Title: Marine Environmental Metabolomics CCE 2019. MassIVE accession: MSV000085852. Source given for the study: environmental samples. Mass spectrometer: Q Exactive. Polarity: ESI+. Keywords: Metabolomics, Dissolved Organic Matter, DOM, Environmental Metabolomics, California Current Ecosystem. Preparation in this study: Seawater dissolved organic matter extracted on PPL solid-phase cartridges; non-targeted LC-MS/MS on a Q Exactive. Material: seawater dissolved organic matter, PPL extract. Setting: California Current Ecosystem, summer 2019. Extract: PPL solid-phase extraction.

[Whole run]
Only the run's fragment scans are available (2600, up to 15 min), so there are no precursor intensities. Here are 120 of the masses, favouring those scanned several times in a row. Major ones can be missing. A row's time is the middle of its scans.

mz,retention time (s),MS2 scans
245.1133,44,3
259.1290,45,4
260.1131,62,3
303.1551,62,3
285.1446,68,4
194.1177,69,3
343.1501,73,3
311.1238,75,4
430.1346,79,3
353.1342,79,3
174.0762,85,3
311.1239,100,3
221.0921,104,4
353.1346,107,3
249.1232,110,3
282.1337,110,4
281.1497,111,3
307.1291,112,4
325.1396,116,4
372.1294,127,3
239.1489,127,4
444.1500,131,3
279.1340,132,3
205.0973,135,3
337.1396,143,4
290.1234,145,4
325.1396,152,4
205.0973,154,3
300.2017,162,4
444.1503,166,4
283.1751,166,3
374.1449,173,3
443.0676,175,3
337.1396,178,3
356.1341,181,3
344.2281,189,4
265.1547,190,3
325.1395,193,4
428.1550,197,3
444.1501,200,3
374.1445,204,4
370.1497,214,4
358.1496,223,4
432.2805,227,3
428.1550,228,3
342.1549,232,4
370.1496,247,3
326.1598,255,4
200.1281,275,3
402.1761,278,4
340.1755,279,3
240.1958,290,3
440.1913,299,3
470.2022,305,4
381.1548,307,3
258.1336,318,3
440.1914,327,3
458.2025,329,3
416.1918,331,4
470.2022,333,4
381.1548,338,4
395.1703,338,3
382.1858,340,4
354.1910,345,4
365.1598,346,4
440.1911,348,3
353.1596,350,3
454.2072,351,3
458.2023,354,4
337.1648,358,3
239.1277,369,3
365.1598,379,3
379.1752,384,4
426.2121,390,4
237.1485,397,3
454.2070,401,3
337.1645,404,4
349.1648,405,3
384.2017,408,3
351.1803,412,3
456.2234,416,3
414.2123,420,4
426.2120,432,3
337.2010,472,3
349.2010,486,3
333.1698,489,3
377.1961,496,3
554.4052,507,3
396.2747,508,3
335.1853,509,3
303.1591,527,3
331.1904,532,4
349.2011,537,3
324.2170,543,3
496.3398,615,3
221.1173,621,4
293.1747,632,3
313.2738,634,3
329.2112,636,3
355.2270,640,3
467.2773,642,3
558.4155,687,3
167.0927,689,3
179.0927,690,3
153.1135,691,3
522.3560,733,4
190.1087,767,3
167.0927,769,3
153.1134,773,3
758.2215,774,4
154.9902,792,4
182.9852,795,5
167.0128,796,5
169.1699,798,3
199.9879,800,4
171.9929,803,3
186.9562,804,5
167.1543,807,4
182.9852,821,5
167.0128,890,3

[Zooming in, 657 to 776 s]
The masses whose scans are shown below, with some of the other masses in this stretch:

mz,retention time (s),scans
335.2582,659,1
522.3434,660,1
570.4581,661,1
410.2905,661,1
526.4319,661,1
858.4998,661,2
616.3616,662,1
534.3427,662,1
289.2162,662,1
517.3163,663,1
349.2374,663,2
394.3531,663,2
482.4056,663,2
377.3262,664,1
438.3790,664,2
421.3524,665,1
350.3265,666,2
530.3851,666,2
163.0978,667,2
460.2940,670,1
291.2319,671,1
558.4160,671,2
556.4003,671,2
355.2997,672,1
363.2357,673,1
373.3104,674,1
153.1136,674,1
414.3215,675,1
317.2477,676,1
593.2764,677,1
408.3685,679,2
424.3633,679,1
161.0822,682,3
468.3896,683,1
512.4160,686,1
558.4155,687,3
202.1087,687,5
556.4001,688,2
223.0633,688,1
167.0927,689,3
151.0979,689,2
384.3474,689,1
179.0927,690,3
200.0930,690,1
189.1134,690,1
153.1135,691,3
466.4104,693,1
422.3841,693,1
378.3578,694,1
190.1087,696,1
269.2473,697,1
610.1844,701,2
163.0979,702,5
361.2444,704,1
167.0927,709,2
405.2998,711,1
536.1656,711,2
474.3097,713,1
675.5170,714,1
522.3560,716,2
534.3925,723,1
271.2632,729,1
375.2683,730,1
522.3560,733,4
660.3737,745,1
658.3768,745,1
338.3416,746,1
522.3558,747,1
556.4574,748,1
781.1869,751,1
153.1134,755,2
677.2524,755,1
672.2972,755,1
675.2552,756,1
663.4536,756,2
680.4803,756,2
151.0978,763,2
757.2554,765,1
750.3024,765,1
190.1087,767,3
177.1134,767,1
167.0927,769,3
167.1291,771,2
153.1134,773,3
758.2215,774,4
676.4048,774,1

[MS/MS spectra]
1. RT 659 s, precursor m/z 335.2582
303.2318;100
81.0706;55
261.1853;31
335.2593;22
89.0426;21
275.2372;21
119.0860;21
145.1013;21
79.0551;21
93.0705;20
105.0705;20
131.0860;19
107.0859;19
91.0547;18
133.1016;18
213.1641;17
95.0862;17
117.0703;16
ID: Likely formula C21H34O3 ([M+H]+, ion C21H35O3+). Estimated probability 0.82.
Fragment ions: m/z 335.2593 C21H35O3+ precursor; m/z 303.2318 C20H31O2+ (loss of CH4O); m/z 275.2372 C19H31O+ (loss of C2H4O2); m/z 261.1853 C17H25O2+ (loss of C4H10O); m/z 131.0860 C10H11+; m/z 119.0860 C9H11+; m/z 117.0703 C9H9+; m/z 107.0859 C8H11+; m/z 105.0705 C8H9+; m/z 95.0862 C7H11+; m/z 93.0705 C7H9+; m/z 91.0547 C7H7+; m/z 81.0706 C6H9+; m/z 79.0551 C6H7+

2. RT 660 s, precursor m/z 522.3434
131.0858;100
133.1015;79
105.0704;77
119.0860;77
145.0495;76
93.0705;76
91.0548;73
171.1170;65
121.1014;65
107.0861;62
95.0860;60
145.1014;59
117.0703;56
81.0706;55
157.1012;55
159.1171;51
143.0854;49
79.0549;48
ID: Likely formula C29H44O7 ([M+NH4]+, ion C29H48NO7+). Estimated probability 0.90.
Fragment ions: m/z 171.1170 C13H15+; m/z 159.1171 C12H15+; m/z 157.1012 C12H13+; m/z 145.0495 C6H9O4+; m/z 143.0854 C11H11+; m/z 131.0858 C10H11+; m/z 119.0860 C9H11+; m/z 117.0703 C9H9+; m/z 107.0861 C8H11+; m/z 105.0704 C8H9+; m/z 95.0860 C7H11+; m/z 93.0705 C7H9+; m/z 91.0548 C7H7+; m/z 81.0706 C6H9+; m/z 79.0549 C6H7+

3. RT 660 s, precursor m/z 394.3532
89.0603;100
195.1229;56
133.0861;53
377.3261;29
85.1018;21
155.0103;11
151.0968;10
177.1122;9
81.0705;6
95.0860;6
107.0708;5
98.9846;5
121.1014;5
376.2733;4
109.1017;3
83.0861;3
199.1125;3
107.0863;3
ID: Likely formula C21H44O5 ([M+NH4]+, ion C21H48NO5+). Estimated probability 0.92. Likely class: Organooxygen compounds.
Ranked candidates for C21H44O5 [M+NH4]+: 2-[2-[2-(2-tridecoxyethoxy)ethoxy]ethoxy]ethanol, CCCCCCCCCCCCCOCCOCCOCCOCCO, p=13%; 2-[2-[2-(2-tridecan-7-yloxyethoxy)ethoxy]ethoxy]ethanol, CCCCCCC(CCCCCC)OCCOCCOCCOCCO, p=6%; CCCCCCCCCCCC(C)OCCOCCOCCOCCO (in silico), p=4%; something else, p=77%
Fragment ions: m/z 377.3261 C21H45O5+ (loss of NH3); m/z 195.1229 C8H19O5+; m/z 151.0968 C6H15O4+; m/z 107.0708 C4H11O3+; m/z 95.0860 C7H11+; m/z 85.1018 C6H13+; m/z 81.0705 C6H9+

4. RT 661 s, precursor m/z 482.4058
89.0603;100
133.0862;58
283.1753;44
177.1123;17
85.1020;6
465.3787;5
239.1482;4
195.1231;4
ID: Likely formula C25H52O7 ([M+NH4]+, ion C25H56NO7+). Estimated probability 0.88. Likely class: Organooxygen compounds.
Ranked candidates for C25H52O7 [M+NH4]+: CCCCCCCCCCCCCOCCOCCOCCOCCOCCOCCO, p=27%; CCCCCCCCCCCC(C)OCCOCCOCCOCCOCCOCCO (in silico), p=8%; something else, p=65%
Fragment ions: m/z 465.3787 C25H53O7+ (loss of NH3); m/z 283.1753 C12H27O7+; m/z 195.1231 C8H19O5+; m/z 85.1020 C6H13+

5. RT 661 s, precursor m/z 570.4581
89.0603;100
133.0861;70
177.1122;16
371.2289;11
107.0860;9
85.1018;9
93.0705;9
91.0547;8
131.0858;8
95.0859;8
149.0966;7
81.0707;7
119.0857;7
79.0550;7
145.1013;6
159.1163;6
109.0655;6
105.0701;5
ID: Likely formula C29H60O9 ([M+NH4]+, ion C29H64NO9+). This scan alone may not settle the call. Estimated probability 0.72.
Ranked candidates for C29H60O9 [M+NH4]+: CCCCCCCCCCCCCOCCOCCOCCOCCOCCOCCOCCOCCO, p=17%; CCCCCCCCCCCCOCCOCCOCCOCCOCCOCCOCCOCCOC, p=3%; something else, p=80%
Fragment ions: m/z 371.2289 C16H35O9+; m/z 177.1122 C8H17O4+; m/z 159.1163 C12H15+; m/z 149.0966 C10H13O+; m/z 131.0858 C10H11+; m/z 119.0857 C9H11+; m/z 109.0655 C7H9O+; m/z 107.0860 C8H11+; m/z 105.0701 C8H9+; m/z 95.0859 C7H11+; m/z 93.0705 C7H9+; m/z 91.0547 C7H7+; m/z 89.0603 C4H9O2+; m/z 85.1018 C6H13+; m/z 81.0707 C6H9+; m/z 79.0550 C6H7+

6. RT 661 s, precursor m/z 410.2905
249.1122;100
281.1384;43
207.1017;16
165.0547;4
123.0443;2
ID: Ion formula probably C23H40NO5+. This scan alone may not settle the call. Some main peaks are unassigned, so the spectrum may be mixed.

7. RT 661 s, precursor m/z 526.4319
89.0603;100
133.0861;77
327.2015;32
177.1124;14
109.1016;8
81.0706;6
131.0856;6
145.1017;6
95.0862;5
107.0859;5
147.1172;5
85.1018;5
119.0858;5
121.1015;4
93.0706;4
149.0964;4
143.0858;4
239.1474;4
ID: Likely formula C27H56O8 ([M+NH4]+, ion C27H60NO8+). Estimated probability 0.94. Likely class: Organooxygen compounds.
Ranked candidates for C27H56O8 [M+NH4]+: CCCCCCCCCCCCCOCCOCCOCCOCCOCCOCCOCCO, p=19%; CCCCCCCCCCCC(C)OCCOCCOCCOCCOCCOCCOCCO (in silico), p=10%; something else, p=71%
Fragment ions: m/z 327.2015 C14H31O8+; m/z 149.0964 C10H13O+; m/z 147.1172 C11H15+; m/z 143.0858 C11H11+; m/z 131.0856 C10H11+; m/z 119.0858 C9H11+; m/z 109.1016 C8H13+; m/z 107.0859 C8H11+; m/z 95.0862 C7H11+; m/z 93.0706 C7H9+; m/z 85.1018 C6H13+; m/z 81.0706 C6H9+

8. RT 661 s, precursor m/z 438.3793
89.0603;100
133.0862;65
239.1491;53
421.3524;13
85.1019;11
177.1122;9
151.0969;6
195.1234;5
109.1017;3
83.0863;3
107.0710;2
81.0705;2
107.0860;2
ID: Likely formula C23H48O6 ([M+NH4]+, ion C23H52NO6+). Estimated probability 0.98. Likely class: Organooxygen compounds.
Fragment ions: m/z 421.3524 C23H49O6+ (loss of NH3); m/z 239.1491 C10H23O6+; m/z 195.1234 C8H19O5+; m/z 151.0969 C6H15O4+; m/z 85.1019 C6H13+

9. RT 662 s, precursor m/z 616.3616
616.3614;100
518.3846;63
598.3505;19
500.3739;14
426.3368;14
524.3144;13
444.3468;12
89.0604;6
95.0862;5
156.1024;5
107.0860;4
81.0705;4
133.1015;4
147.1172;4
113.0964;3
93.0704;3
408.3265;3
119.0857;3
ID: Losses from the precursor: H3PO4 to 518.3846. Fragments with one fitting formula: 156.1024 C8H14NO2+, 147.1172 C11H15+, 119.0857 C9H11+, 113.0964 C7H13O+, 107.0860 C8H11+, 93.0704 C7H9+, 89.0604 C4H9O2+, 81.0705 C6H9+. Candidate ion formulas, none certain: C33H55KNO7+, score 0.31. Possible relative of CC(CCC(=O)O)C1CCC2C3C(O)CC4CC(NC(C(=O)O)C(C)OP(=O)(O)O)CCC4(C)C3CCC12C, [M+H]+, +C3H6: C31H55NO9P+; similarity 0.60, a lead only.

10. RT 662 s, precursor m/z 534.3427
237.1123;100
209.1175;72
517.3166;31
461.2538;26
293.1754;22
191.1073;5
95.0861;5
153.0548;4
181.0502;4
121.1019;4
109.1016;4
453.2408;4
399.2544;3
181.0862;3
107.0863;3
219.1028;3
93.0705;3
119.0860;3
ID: Likely formula C30H44O7 ([M+NH4]+, ion C30H48NO7+). Estimated probability 0.91.
Fragment ions: m/z 517.3166 C30H45O7+ (loss of NH3); m/z 461.2538 C26H37O7+ (loss of C4H11N); m/z 293.1754 C17H25O4+; m/z 237.1123 C13H17O4+; m/z 209.1175 C12H17O3+; m/z 191.1073 C12H15O2+; m/z 181.0502 C9H9O4+; m/z 153.0548 C8H9O3+; m/z 95.0861 C7H11+

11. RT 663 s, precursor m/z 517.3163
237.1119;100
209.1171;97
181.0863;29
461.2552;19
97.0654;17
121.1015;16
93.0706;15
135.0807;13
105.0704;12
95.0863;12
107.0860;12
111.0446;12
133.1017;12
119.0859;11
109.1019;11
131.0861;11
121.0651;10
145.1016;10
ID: Elutes with scan 10, and together they fit one molecule, C30H44O7, as [M+NH4]+ there and [M+H]+ here. So this ion is probably C30H45O7+.
Fragment ions: m/z 461.2552 C26H37O7+ (loss of C4H8); m/z 237.1119 C13H17O4+; m/z 209.1171 C12H17O3+; m/z 181.0863 C10H13O3+; m/z 135.0807 C9H11O+; m/z 131.0861 C10H11+; m/z 121.0651 C8H9O+; m/z 119.0859 C9H11+; m/z 111.0446 C6H7O2+; m/z 109.1019 C8H13+; m/z 107.0860 C8H11+; m/z 105.0704 C8H9+; m/z 97.0654 C6H9O+; m/z 95.0863 C7H11+; m/z 93.0706 C7H9+

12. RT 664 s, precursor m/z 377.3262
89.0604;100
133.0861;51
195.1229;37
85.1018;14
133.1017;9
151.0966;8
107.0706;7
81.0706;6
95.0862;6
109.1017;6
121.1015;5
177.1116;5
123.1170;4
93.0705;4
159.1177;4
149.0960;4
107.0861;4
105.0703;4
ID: Comes out with scan 3, and together they fit one molecule, C21H44O5, as [M+NH4]+ there and [M+H]+ here. [M+H]+ of C21H44O5; a weak lead is 2-[2-[2-(2-tridecoxyethoxy)ethoxy]ethoxy]ethanol, CCCCCCCCCCCCCOCCOCCOCCOCCO or something close to it. Estimated probability 0.60.
Fragment ions: m/z 195.1229 C8H19O5+; m/z 159.1177 C12H15+; m/z 151.0966 C6H15O4+; m/z 149.0960 C10H13O+; m/z 123.1170 C9H15+; m/z 109.1017 C8H13+; m/z 107.0706 C4H11O3+; m/z 95.0862 C7H11+; m/z 93.0705 C7H9+; m/z 85.1018 C6H13+; m/z 81.0706 C6H9+

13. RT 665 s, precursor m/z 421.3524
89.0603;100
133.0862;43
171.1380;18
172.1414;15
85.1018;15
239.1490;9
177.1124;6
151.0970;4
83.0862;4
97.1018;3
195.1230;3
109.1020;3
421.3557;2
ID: Comes out with scan 8, and together they fit one molecule, C23H48O6, as [M+NH4]+ there and [M+H]+ here. The ion is then C23H49O6+.
Fragment ions: m/z 421.3557 C23H49O6+ precursor; m/z 239.1490 C10H23O6+; m/z 195.1230 C8H19O5+; m/z 151.0970 C6H15O4+; m/z 97.1018 C7H13+; m/z 85.1018 C6H13+; m/z 83.0862 C6H11+

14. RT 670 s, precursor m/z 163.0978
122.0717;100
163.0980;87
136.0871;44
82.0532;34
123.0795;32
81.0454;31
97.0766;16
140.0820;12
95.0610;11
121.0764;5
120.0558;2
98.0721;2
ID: The ion is C8H11N4+. Estimated probability 1.00.
Fragment ions: m/z 163.0980 C8H11N4+ precursor; m/z 136.0871 C7H10N3+ (loss of HCN); m/z 123.0795 C6H9N3+•; m/z 122.0717 C6H8N3+ (loss of C2H3N); m/z 121.0764 C7H9N2+ (loss of CH2N2); m/z 97.0766 C5H9N2+ (loss of C3H2N2); m/z 95.0610 C5H7N2+ (loss of C3H4N2); m/z 81.0454 C4H5N2+ (loss of C4H6N2)

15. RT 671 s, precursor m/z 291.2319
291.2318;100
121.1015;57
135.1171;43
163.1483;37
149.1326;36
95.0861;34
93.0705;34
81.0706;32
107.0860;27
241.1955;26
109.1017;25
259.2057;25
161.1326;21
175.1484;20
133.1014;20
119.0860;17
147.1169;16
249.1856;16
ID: The ion is C19H31O2+. Estimated probability 1.00.
Fragment ions: m/z 291.2318 C19H31O2+ precursor; m/z 259.2057 C18H27O+ (loss of CH4O); m/z 249.1856 C16H25O2+ (loss of C3H6); m/z 241.1955 C18H25+; m/z 175.1484 C13H19+; m/z 163.1483 C12H19+; m/z 161.1326 C12H17+; m/z 149.1326 C11H17+; m/z 147.1169 C11H15+; m/z 135.1171 C10H15+; m/z 119.0860 C9H11+; m/z 109.1017 C8H13+; m/z 107.0860 C8H11+; m/z 95.0861 C7H11+; m/z 93.0705 C7H9+; m/z 81.0706 C6H9+

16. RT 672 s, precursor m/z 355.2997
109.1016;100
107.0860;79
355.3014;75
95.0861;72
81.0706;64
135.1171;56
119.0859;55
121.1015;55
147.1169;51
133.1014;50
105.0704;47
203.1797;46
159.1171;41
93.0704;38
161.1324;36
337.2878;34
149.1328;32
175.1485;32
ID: Level 3: related to the [M+H-H2O]+ ion of a known compound, CC(C=O)=CCCC(C)C1CCC(C)C12CC=C(C)C(O)C2, with +C5H8 (+68.0626 Da). Ion formula C25H39O+. The scaffold is a hypothesis.
Fragment ions: m/z 355.3014 C25H39O+ precursor; m/z 203.1797 C15H23+; m/z 175.1485 C13H19+; m/z 161.1324 C12H17+; m/z 159.1171 C12H15+; m/z 149.1328 C11H17+; m/z 147.1169 C11H15+; m/z 135.1171 C10H15+; m/z 119.0859 C9H11+; m/z 109.1016 C8H13+; m/z 107.0860 C8H11+; m/z 105.0704 C8H9+; m/z 95.0861 C7H11+; m/z 93.0704 C7H9+; m/z 81.0706 C6H9+

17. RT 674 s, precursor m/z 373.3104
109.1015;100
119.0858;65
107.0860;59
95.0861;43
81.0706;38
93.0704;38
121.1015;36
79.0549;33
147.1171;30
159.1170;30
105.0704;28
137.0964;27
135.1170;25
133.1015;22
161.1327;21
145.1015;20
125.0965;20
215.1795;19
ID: The ion is C25H41O2+. Estimated probability 1.00.
Fragment ions: m/z 215.1795 C16H23+; m/z 161.1327 C12H17+; m/z 159.1170 C12H15+; m/z 147.1171 C11H15+; m/z 137.0964 C9H13O+; m/z 135.1170 C10H15+; m/z 125.0965 C8H13O+; m/z 119.0858 C9H11+; m/z 109.1015 C8H13+; m/z 107.0860 C8H11+; m/z 105.0704 C8H9+; m/z 95.0861 C7H11+; m/z 93.0704 C7H9+; m/z 81.0706 C6H9+; m/z 79.0549 C6H7+

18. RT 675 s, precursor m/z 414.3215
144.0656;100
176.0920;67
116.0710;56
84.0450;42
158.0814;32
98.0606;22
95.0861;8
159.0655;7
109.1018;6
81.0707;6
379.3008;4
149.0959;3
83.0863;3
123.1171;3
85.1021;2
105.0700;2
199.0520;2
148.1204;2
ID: Likely formula C23H43NO5 ([M+H]+, ion C23H44NO5+). Estimated probability 0.99. Likely class: Carboxylic acids and derivatives.
Fragment ions: m/z 176.0920 C7H14NO4+; m/z 159.0655 C7H11O4+; m/z 158.0814 C7H12NO3+; m/z 144.0656 C6H10NO3+; m/z 116.0710 C5H10NO2+; m/z 109.1018 C8H13+; m/z 98.0606 C5H8NO+; m/z 95.0861 C7H11+; m/z 84.0450 C4H6NO+; m/z 81.0707 C6H9+

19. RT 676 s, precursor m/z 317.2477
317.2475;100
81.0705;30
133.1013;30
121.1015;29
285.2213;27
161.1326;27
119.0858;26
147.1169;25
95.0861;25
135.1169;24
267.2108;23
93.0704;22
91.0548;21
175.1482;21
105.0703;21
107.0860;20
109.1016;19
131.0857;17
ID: The ion is C21H33O2+. Estimated probability 1.00.
Fragment ions: m/z 317.2475 C21H33O2+ precursor; m/z 285.2213 C20H29O+ (loss of CH4O); m/z 267.2108 C20H27+; m/z 175.1482 C13H19+; m/z 161.1326 C12H17+; m/z 147.1169 C11H15+; m/z 135.1169 C10H15+; m/z 131.0857 C10H11+; m/z 119.0858 C9H11+; m/z 109.1016 C8H13+; m/z 107.0860 C8H11+; m/z 105.0703 C8H9+; m/z 95.0861 C7H11+; m/z 93.0704 C7H9+; m/z 91.0548 C7H7+; m/z 81.0705 C6H9+

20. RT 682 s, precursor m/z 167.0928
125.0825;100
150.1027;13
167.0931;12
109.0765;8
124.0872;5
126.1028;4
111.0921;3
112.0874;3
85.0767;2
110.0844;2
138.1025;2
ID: Likely formula C7H10N4O ([M+H]+, ion C7H11N4O+). Estimated probability 0.94. Likely class: Organonitrogen compounds.
Ranked candidates for C7H10N4O [M+H]+: CC(=O)Nc1nc(C)nc(C)n1 (in silico), p=6%; CC(=O)Nc1nnc(C)c(C)n1 (in silico), p=5%; N-[6-(methylamino)pyrimidin-4-yl]acetamide, CNc1cc(NC(C)=O)ncn1, p=4%; something else, p=85%
Fragment ions: m/z 167.0931 C7H11N4O+ precursor; m/z 125.0825 C5H9N4+ (loss of C2H2O); m/z 124.0872 C6H10N3+ (loss of HNCO); m/z 109.0765 C6H9N2+ (loss of CH2N2O)

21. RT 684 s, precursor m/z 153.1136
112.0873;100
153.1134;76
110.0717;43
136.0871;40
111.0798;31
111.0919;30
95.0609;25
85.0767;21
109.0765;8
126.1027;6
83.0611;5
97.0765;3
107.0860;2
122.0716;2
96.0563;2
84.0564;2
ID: The ion is C7H13N4+. Estimated probability 1.00.
Fragment ions: m/z 153.1134 C7H13N4+ precursor; m/z 136.0871 C7H10N3+ (loss of NH3); m/z 126.1027 C6H12N3+ (loss of HCN); m/z 112.0873 C5H10N3+ (loss of C2H3N); m/z 111.0919 C6H11N2+ (loss of CH2N2); m/z 110.0717 C5H8N3+ (loss of C2H5N); m/z 109.0765 C6H9N2+ (loss of CH4N2); m/z 95.0609 C5H7N2+ (loss of C2H6N2); m/z 85.0767 C4H9N2+ (loss of C3H4N2); m/z 83.0611 C4H7N2+ (loss of C3H6N2)

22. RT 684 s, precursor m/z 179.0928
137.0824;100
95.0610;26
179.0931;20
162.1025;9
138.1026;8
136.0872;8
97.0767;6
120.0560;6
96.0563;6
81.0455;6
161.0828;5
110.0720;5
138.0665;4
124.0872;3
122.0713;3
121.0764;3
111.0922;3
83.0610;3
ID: The ion is C8H11N4O+. Estimated probability 0.96.
Fragment ions: m/z 179.0931 C8H11N4O+ precursor; m/z 161.0828 C8H9N4+ (loss of H2O); m/z 138.0665 C6H8N3O+ (loss of C2H3N); m/z 137.0824 C6H9N4+ (loss of C2H2O); m/z 136.0872 C7H10N3+ (loss of HNCO); m/z 120.0560 C6H6N3+ (loss of C2H5NO); m/z 110.0720 C5H8N3+ (loss of C3H3NO); m/z 97.0767 C5H9N2+ (loss of C3H2N2O); m/z 96.0563 C4H6N3+ (loss of C4H5NO); m/z 95.0610 C5H7N2+ (loss of C3H4N2O); m/z 81.0455 C4H5N2+ (loss of C4H6N2O)

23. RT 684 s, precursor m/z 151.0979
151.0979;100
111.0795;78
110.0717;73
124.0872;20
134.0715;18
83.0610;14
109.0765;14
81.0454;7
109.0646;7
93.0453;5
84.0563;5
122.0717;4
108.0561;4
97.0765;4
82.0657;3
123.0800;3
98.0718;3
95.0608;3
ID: The ion is C7H11N4+. Estimated probability 0.99.
Fragment ions: m/z 151.0979 C7H11N4+ precursor; m/z 134.0715 C7H8N3+ (loss of NH3); m/z 124.0872 C6H10N3+ (loss of HCN); m/z 122.0717 C6H8N3+ (loss of CH3N); m/z 110.0717 C5H8N3+ (loss of C2H3N); m/z 109.0765 C6H9N2+ (loss of CH2N2); m/z 108.0561 C5H6N3+ (loss of C2H5N); m/z 97.0765 C5H9N2+ (loss of C2H2N2); m/z 93.0453 C5H5N2+ (loss of C2H6N2); m/z 84.0563 C3H6N3+ (loss of C4H5N); m/z 83.0610 C4H7N2+ (loss of C3H4N2); m/z 82.0657 C5H8N+ (loss of C2H3N3); m/z 81.0454 C4H5N2+ (loss of C3H6N2)

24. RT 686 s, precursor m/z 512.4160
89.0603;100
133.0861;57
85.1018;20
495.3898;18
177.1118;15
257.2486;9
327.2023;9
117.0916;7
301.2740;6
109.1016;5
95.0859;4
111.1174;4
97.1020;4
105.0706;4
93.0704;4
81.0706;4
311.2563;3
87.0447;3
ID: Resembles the [M+NH4]+ spectrum of Polidocanol (CCCCCCCCCCCCOCCOCCOCCOCCOCCOCCOCCOCCOCCO, m/z 600.4681); the precursor differs by -C4H8O2. Formula C26H54O8, [M+NH4]+. The link is tentative.
Fragment ions: m/z 495.3898 C26H55O8+ (loss of NH3); m/z 327.2023 C14H31O8+; m/z 257.2486 C16H33O2+; m/z 177.1118 C8H17O4+; m/z 117.0916 C6H13O2+; m/z 111.1174 C8H15+; m/z 97.1020 C7H13+; m/z 89.0603 C4H9O2+; m/z 87.0447 C4H7O2+; m/z 85.1018 C6H13+

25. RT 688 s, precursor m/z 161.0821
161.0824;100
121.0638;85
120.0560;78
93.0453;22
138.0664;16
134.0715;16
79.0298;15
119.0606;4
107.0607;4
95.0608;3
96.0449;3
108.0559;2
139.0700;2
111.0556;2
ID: The ion is C8H9N4+. Estimated probability 1.00.
Fragment ions: m/z 161.0824 C8H9N4+ precursor; m/z 134.0715 C7H8N3+ (loss of HCN); m/z 121.0638 C6H7N3+•; m/z 120.0560 C6H6N3+ (loss of C2H3N); m/z 119.0606 C7H7N2+ (loss of CH2N2); m/z 107.0607 C6H7N2+ (loss of C2H2N2); m/z 93.0453 C5H5N2+ (loss of C3H4N2); m/z 79.0298 C4H3N2+ (loss of C4H6N2)

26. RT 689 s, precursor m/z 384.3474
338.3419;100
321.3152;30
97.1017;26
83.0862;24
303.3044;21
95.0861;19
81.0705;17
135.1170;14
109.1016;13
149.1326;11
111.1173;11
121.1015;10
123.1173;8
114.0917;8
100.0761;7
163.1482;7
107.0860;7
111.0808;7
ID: Likely formula C23H45NO3 ([M+H]+, ion C23H46NO3+). Estimated probability 0.98.
Ranked candidates for C23H45NO3 [M+H]+: 23-amino-23-oxotricosanoic acid, NC(=O)CCCCCCCCCCCCCCCCCCCCCC(=O)O, p=14%; something else, p=86%
Fragment ions: m/z 338.3419 C22H44NO+ (loss of CH2O2); m/z 321.3152 C22H41O+ (loss of CH5NO2); m/z 303.3044 C22H39+; m/z 163.1482 C12H19+; m/z 149.1326 C11H17+; m/z 135.1170 C10H15+; m/z 123.1173 C9H15+; m/z 114.0917 C6H12NO+; m/z 111.1173 C8H15+; m/z 111.0808 C7H11O+; m/z 109.1016 C8H13+; m/z 107.0860 C8H11+; m/z 100.0761 C5H10NO+; m/z 97.1017 C7H13+; m/z 95.0861 C7H11+; m/z 83.0862 C6H11+; m/z 81.0705 C6H9+

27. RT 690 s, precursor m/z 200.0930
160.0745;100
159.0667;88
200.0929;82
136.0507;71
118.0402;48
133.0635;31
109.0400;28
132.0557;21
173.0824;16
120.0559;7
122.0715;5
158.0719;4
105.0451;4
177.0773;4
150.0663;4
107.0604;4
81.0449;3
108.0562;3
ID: The ion is C10H10N5+. Estimated probability 0.93.
Fragment ions: m/z 200.0929 C10H10N5+ precursor; m/z 173.0824 C9H9N4+ (loss of HCN); m/z 160.0745 C8H8N4+•; m/z 159.0667 C8H7N4+ (loss of C2H3N); m/z 158.0719 C9H8N3+ (loss of CH2N2); m/z 133.0635 C7H7N3+•; m/z 132.0557 C7H6N3+ (loss of C3H4N2); m/z 122.0715 C6H8N3+ (loss of C4H2N2); m/z 120.0559 C6H6N3+ (loss of C4H4N2); m/z 118.0402 C6H4N3+ (loss of C4H6N2); m/z 105.0451 C6H5N2+ (loss of C4H5N3)

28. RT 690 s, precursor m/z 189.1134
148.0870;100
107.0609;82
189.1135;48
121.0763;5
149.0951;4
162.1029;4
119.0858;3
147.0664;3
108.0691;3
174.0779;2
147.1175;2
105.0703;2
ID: The ion is C10H13N4+. Estimated probability 0.99.
Fragment ions: m/z 189.1135 C10H13N4+ precursor; m/z 148.0870 C8H10N3+ (loss of C2H3N); m/z 121.0763 C7H9N2+ (loss of C3H4N2); m/z 107.0609 C6H7N2+ (loss of C4H6N2)

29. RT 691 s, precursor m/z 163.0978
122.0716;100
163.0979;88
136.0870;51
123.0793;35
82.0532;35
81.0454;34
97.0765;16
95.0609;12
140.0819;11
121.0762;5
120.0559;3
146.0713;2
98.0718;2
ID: The ion is C8H11N4+. Estimated probability 1.00.
Fragment ions: m/z 163.0979 C8H11N4+ precursor; m/z 136.0870 C7H10N3+ (loss of HCN); m/z 123.0793 C6H9N3+•; m/z 122.0716 C6H8N3+ (loss of C2H3N); m/z 121.0762 C7H9N2+ (loss of CH2N2); m/z 97.0765 C5H9N2+ (loss of C3H2N2); m/z 95.0609 C5H7N2+ (loss of C3H4N2); m/z 81.0454 C4H5N2+ (loss of C4H6N2)

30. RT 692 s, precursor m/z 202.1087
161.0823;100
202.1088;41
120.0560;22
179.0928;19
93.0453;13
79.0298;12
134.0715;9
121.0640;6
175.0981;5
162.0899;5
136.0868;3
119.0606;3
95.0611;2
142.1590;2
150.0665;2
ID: The ion is C10H12N5+. Estimated probability 0.99.
Fragment ions: m/z 202.1088 C10H12N5+ precursor; m/z 175.0981 C9H11N4+ (loss of HCN); m/z 161.0823 C8H9N4+ (loss of C2H3N); m/z 134.0715 C7H8N3+ (loss of C3H4N2); m/z 120.0560 C6H6N3+ (loss of C4H6N2); m/z 93.0453 C5H5N2+; m/z 79.0298 C4H3N2+

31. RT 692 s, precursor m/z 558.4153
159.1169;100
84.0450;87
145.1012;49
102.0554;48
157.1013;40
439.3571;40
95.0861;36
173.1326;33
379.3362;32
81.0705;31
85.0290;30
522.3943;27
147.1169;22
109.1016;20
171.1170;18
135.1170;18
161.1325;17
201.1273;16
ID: The ion is C34H56NO5+. Estimated probability 0.96.
Fragment ions: m/z 522.3943 C34H52NO3+ (loss of 2 H2O); m/z 439.3571 C30H47O2+; m/z 379.3362 C28H43+; m/z 201.1273 C14H17O+; m/z 173.1326 C13H17+; m/z 171.1170 C13H15+; m/z 161.1325 C12H17+; m/z 159.1169 C12H15+; m/z 157.1013 C12H13+; m/z 147.1169 C11H15+; m/z 135.1170 C10H15+; m/z 109.1016 C8H13+; m/z 102.0554 C4H8NO2+; m/z 95.0861 C7H11+; m/z 85.0290 C4H5O2+; m/z 84.0450 C4H6NO+; m/z 81.0705 C6H9+

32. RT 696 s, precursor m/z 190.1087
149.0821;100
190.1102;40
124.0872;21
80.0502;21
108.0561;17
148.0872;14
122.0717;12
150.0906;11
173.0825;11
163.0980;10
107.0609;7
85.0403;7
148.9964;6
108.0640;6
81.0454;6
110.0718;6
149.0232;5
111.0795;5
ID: The ion is C9H12N5+. Estimated probability 0.99.
Fragment ions: m/z 190.1102 C9H12N5+ precursor; m/z 173.0825 C9H9N4+ (loss of NH3); m/z 163.0980 C8H11N4+ (loss of HCN); m/z 150.0906 C7H10N4+•; m/z 149.0821 C7H9N4+ (loss of C2H3N); m/z 148.0872 C8H10N3+ (loss of CH2N2); m/z 124.0872 C6H10N3+ (loss of C3H2N2); m/z 122.0717 C6H8N3+ (loss of C3H4N2); m/z 110.0718 C5H8N3+ (loss of C4H4N2); m/z 108.0561 C5H6N3+ (loss of C4H6N2); m/z 107.0609 C6H7N2+ (loss of C3H5N3); m/z 81.0454 C4H5N2+; m/z 80.0502 C5H6N+

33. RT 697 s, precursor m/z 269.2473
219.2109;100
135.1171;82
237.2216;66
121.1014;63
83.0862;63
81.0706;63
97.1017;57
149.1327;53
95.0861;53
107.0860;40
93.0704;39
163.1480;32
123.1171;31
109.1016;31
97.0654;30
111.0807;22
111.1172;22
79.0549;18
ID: The ion is C17H33O2+. Estimated probability 1.00. Likely class: Fatty Acyls.
Ranked candidates for C17H34O3 [M+H-H2O]+: methyl 7-hydroxyhexadecanoate, CCCCCCCCCC(O)CCCCCC(=O)OC, p=7%; methyl 10-hydroxyhexadecanoate, CCCCCCC(O)CCCCCCCCC(=O)OC, p=7%; methyl 8-hydroxyhexadecanoate, CCCCCCCCC(O)CCCCCCC(=O)OC, p=6%; methyl 6-hydroxyhexadecanoate, CCCCCCCCCCC(O)CCCCC(=O)OC, p=5%; methyl 9-hydroxyhexadecanoate, CCCCCCCC(O)CCCCCCCC(=O)OC, p=3%; something else, p=72%
Fragment ions: m/z 237.2216 C16H29O+ (loss of CH4O); m/z 219.2109 C16H27+; m/z 135.1171 C10H15+; m/z 123.1171 C9H15+; m/z 111.1172 C8H15+; m/z 111.0807 C7H11O+; m/z 109.1016 C8H13+; m/z 107.0860 C8H11+; m/z 97.1017 C7H13+; m/z 97.0654 C6H9O+; m/z 95.0861 C7H11+; m/z 93.0704 C7H9+; m/z 83.0862 C6H11+; m/z 81.0706 C6H9+; m/z 79.0549 C6H7+

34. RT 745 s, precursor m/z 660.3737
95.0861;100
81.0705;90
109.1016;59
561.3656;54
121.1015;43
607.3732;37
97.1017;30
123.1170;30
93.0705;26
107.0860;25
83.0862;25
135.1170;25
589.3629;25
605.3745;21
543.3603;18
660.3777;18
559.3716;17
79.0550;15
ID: Fragments with one fitting formula: 135.1170 C10H15+, 123.1170 C9H15+, 109.1016 C8H13+, 107.0860 C8H11+, 97.1017 C7H13+, 95.0861 C7H11+, 93.0705 C7H9+, 83.0862 C6H11+, 81.0705 C6H9+.

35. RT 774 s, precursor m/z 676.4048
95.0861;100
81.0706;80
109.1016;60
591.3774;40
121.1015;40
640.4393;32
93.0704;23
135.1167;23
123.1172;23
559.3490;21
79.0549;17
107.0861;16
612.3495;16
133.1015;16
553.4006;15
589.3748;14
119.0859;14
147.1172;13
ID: Fragments with one fitting formula: 147.1172 C11H15+, 135.1167 C10H15+, 123.1172 C9H15+, 119.0859 C9H11+, 109.1016 C8H13+, 107.0861 C8H11+, 95.0861 C7H11+, 93.0704 C7H9+, 79.0549 C6H7+.

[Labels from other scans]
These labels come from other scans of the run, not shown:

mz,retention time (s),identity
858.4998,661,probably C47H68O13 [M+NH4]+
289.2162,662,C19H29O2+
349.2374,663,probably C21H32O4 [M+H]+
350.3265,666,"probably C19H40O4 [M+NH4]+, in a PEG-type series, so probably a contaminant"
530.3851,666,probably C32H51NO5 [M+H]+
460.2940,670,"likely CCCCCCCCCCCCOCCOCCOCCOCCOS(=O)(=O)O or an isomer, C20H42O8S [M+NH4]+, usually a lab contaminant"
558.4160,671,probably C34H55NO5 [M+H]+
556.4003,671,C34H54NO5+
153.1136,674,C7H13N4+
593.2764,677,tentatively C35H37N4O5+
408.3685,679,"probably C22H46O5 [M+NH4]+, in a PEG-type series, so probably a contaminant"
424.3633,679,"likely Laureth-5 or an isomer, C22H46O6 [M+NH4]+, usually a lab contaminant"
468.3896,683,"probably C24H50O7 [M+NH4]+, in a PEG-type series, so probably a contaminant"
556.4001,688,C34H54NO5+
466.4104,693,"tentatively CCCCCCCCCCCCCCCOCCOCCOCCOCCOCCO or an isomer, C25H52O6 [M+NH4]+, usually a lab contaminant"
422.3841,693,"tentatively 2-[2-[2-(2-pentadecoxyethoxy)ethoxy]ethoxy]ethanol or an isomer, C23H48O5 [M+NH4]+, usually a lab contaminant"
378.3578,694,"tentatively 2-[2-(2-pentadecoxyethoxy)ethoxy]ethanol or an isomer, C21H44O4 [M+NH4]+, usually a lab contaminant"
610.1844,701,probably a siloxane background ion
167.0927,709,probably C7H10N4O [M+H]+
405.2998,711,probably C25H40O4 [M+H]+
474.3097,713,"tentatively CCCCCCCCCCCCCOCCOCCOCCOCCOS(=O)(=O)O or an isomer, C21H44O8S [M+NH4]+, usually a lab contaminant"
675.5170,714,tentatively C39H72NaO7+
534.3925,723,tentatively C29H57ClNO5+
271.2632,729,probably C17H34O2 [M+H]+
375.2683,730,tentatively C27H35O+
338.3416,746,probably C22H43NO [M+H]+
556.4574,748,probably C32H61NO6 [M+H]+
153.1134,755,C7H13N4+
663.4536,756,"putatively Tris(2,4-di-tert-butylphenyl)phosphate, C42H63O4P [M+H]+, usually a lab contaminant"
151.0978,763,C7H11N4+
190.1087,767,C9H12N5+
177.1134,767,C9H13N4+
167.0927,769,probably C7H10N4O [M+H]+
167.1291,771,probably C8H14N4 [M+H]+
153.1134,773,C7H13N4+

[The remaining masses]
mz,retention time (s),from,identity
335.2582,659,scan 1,probably C21H34O3 [M+H]+
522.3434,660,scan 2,probably C29H44O7 [M+NH4]+
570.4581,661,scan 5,"probably C29H60O9 [M+NH4]+, in a PEG-type series, so probably a contaminant"
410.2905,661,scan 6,tentatively C23H40NO5+ (the spectrum may be mixed)
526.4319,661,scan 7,"probably C27H56O8 [M+NH4]+, in a PEG-type series, so probably a contaminant"
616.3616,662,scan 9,unknown
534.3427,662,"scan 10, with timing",probably [M+NH4]+ of the molecule that gives 517.3163 (C30H44O7)
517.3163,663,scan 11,probably C30H44O7 [M+H]+
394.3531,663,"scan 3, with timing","probably [M+NH4]+ of the molecule that gives 377.3262 (C21H44O5), usually a lab contaminant"
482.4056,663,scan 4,"probably C25H52O7 [M+NH4]+, in a PEG-type series, so probably a contaminant"
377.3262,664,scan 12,"tentatively 2-[2-[2-(2-tridecoxyethoxy)ethoxy]ethoxy]ethanol or an isomer, C21H44O5 [M+H]+, usually a lab contaminant"
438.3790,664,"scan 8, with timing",probably [M+NH4]+ of the molecule that gives 421.3524 (C23H48O6)
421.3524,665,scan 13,probably C23H48O6 [M+H]+
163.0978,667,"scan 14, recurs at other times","C8H11N4+ (perhaps background, or a peak's tail)"
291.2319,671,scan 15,C19H31O2+
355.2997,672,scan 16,C25H39O+
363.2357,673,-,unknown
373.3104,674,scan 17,C25H41O2+
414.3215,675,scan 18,probably C23H43NO5 [M+H]+
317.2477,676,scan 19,C21H33O2+
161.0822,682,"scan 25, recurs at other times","C8H9N4+ (perhaps background, or a peak's tail)"
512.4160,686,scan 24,"probably C26H54O8 [M+NH4]+, in a PEG-type series, so probably a contaminant"
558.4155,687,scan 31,C34H56NO5+
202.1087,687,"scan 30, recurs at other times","C10H12N5+ (perhaps background, or a peak's tail)"
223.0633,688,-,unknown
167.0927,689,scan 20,probably C7H10N4O [M+H]+
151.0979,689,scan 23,C7H11N4+
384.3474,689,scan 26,probably C23H45NO3 [M+H]+
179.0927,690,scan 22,C8H11N4O+
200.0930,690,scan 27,C10H10N5+
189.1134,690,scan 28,C10H13N4+
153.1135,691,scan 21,C7H13N4+
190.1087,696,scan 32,C9H12N5+
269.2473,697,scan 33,C17H33O2+
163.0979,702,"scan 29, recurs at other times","C8H11N4+ (perhaps background, or a peak's tail)"
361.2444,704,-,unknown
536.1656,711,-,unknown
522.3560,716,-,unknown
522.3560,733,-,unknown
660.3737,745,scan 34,unknown
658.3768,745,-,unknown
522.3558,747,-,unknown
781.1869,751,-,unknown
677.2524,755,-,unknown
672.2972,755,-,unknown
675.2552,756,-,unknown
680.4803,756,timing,"probably [M+NH4]+ of the molecule that gives 663.4536 (putatively Tris(2,4-di-tert-butylphenyl)phosphate), usually a lab contaminant"
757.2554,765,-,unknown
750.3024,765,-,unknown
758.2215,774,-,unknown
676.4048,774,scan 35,unknown

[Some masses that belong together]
- At 663 s, 2 masses probably come from one molecule, C30H44O7: 517.3163 [M+H]+ and 534.3427 [M+NH4]+.
- At 664 s, 2 masses probably come from one molecule, tentatively 2-[2-[2-(2-tridecoxyethoxy)ethoxy]ethoxy]ethanol or an isomer (C21H44O5), usually a lab contaminant: 377.3262 [M+H]+ and 394.3531 [M+NH4]+.
- At 665 s, 2 masses probably come from one molecule, C23H48O6: 421.3524 [M+H]+ and 438.3790 [M+NH4]+.
- At 756 s, 2 masses probably come from one molecule, putatively Tris(2,4-di-tert-butylphenyl)phosphate (C42H63O4P), usually a lab contaminant: 663.4536 [M+H]+ and 680.4803 [M+NH4]+.